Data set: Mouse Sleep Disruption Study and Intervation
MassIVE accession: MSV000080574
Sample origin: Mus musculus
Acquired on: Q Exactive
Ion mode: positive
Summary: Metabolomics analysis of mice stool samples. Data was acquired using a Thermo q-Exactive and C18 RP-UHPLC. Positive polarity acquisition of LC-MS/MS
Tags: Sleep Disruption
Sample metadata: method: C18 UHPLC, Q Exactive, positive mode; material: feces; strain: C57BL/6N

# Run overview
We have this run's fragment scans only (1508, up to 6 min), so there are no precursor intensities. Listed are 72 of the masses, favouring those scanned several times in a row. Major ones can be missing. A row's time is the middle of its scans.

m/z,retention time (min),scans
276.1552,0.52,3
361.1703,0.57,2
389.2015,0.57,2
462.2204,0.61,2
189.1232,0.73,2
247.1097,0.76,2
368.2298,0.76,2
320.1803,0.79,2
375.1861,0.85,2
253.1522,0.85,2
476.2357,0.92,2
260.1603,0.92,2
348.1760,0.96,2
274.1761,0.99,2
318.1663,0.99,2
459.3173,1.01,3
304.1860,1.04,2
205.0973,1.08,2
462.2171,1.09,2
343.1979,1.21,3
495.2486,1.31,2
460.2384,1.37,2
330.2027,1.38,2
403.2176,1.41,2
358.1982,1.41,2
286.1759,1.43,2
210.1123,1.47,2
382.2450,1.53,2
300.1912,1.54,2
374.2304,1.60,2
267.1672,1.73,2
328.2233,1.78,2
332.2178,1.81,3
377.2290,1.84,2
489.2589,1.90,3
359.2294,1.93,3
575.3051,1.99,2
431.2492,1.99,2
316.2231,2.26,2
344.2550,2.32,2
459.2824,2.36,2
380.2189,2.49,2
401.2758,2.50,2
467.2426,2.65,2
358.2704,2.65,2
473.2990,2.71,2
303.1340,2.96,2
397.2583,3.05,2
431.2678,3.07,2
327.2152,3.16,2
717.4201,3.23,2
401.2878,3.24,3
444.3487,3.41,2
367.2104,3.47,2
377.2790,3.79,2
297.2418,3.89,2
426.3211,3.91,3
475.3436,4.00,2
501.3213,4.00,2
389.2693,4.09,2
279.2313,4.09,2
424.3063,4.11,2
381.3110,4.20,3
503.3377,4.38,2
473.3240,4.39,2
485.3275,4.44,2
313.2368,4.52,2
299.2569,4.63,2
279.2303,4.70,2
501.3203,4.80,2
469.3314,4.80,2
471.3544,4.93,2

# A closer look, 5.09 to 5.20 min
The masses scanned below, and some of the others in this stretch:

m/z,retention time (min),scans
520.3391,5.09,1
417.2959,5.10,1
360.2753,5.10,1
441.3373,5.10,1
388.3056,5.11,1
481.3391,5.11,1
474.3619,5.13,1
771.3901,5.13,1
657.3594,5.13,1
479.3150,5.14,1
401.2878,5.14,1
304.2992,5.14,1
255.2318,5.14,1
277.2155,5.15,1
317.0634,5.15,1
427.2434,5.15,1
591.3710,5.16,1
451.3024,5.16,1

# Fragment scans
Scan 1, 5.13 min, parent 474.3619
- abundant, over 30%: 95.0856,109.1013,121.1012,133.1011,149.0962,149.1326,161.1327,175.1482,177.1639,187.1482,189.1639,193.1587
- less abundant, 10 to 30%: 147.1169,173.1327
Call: Low-mass fragments fit 173.1327 C13H17+, 161.1327 C12H17+, 149.1326 C11H17+, 147.1169 C11H15+, 133.1011 C10H13+, 121.1012 C9H13+, 109.1013 C8H13+, 95.0856 C7H11+. Formula candidates: C26H52NO4S+ 0.44.

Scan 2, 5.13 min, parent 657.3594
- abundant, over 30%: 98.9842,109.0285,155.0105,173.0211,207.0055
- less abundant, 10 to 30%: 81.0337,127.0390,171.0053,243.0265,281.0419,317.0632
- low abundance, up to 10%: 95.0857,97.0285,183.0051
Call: Low-mass fragments fit 95.0857 C7H11+. Formula candidates: C35H54NaO10+ 0.11.

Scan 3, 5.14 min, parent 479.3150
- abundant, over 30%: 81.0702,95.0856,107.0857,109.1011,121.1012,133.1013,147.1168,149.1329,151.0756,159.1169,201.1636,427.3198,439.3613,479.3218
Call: Low-mass fragments fit 159.1169 C12H15+, 149.1329 C11H17+, 147.1168 C11H15+, 133.1013 C10H13+, 121.1012 C9H13+, 109.1011 C8H13+, 107.0857 C8H11+, 95.0856 C7H11+, 81.0702 C6H9+. Formula candidates: C31H43O4+ 0.37.

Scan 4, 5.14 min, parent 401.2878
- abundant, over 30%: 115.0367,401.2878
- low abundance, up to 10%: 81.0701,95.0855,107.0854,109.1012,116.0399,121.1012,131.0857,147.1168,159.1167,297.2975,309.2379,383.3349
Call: Ion C20H42NaO6+, likely [M+Na]+ of C20H42O6; structure open.
Peak assignments: 401.2878 C20H42NaO6+ precursor; 115.0367 C3H8NaO3+; 109.1012 C8H13+; 107.0854 C8H11+; 95.0855 C7H11+; 81.0701 C6H9+

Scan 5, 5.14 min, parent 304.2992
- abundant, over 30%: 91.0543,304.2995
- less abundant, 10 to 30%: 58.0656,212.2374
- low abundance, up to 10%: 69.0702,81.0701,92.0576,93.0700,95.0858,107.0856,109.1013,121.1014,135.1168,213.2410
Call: Likely Benzododecinium, CCCCCCCCCCCC[N+](C)(C)Cc1ccccc1 or a close isomer (C21H38N, [M]+). Likely class: Benzene and substituted derivatives.
Peak assignments: 304.2995 C21H38N+ precursor; 212.2374 C14H30N+ loss of C7H8; 91.0543 C7H7+; 58.0656 C3H8N+

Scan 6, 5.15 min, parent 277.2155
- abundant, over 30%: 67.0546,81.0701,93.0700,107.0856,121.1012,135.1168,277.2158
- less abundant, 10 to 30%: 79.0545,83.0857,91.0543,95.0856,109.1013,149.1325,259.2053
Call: Tentative composition C16H30NaO2+. This ion alone may not settle the call.
Peak assignments: 277.2158 C16H30NaO2+ precursor; 149.1325 C11H17+; 135.1168 C10H15+; 121.1012 C9H13+; 109.1013 C8H13+; 107.0856 C8H11+; 95.0856 C7H11+; 93.0700 C7H9+; 91.0543 C7H7+; 83.0857 C6H11+; 81.0701 C6H9+; 79.0545 C6H7+; 67.0546 C5H7+

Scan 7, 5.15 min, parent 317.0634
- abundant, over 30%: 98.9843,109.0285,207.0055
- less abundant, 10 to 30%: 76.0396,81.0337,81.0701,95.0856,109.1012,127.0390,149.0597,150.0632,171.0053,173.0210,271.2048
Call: Ion formula C9H18O10P+; adduct and structure open.
Peak assignments: 207.0055 C6H8O6P+; 173.0210 C3H10O6P+; 171.0053 C3H8O6P+; 149.0597 C9H9O2+; 127.0390 C6H7O3+; 109.1012 C8H13+; 109.0285 C6H5O2+; 98.9843 H4O4P+; 95.0856 C7H11+; 81.0701 C6H9+; 81.0337 C5H5O+

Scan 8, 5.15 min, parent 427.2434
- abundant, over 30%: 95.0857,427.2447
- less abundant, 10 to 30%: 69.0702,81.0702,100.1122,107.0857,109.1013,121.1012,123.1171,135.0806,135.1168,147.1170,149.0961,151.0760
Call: Low-mass fragments fit 147.1170 C11H15+, 135.1168 C10H15+, 123.1171 C9H15+, 121.1012 C9H13+, 109.1013 C8H13+, 107.0857 C8H11+, 100.1122 C6H14N+, 95.0857 C7H11+, 81.0702 C6H9+, 69.0702 C5H9+. Formula candidates: C21H35N2O7+ 0.21.

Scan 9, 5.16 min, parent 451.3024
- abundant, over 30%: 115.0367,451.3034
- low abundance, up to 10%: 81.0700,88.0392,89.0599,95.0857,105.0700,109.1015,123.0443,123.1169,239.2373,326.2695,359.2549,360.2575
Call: Ion C24H44NaO6+, likely [M+Na]+ of C24H44O6; structure open.
Peak assignments: 451.3034 C24H44NaO6+ precursor; 359.2549 C21H36NaO3+ loss of C3H8O3; 123.0443 C7H7O2+; 115.0367 C3H8NaO3+; 109.1015 C8H13+; 95.0857 C7H11+; 81.0700 C6H9+

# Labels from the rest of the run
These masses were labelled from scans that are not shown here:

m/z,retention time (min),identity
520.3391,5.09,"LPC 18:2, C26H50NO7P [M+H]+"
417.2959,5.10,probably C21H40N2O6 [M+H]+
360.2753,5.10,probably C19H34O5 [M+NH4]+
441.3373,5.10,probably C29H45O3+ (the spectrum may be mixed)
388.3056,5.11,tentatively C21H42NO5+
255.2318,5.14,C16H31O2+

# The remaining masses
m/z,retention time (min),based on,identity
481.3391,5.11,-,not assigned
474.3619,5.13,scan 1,not assigned
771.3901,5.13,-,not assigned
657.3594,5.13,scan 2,not assigned
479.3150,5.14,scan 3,not assigned
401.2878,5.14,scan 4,probably C20H42O6 [M+Na]+
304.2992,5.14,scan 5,"likely Benzododecinium or an isomer, C21H38N [M]+, usually a lab contaminant"
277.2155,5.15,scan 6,tentatively C16H30NaO2+
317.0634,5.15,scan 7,C9H18O10P+
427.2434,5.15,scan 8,not assigned
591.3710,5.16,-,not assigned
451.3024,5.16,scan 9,probably C24H44O6 [M+Na]+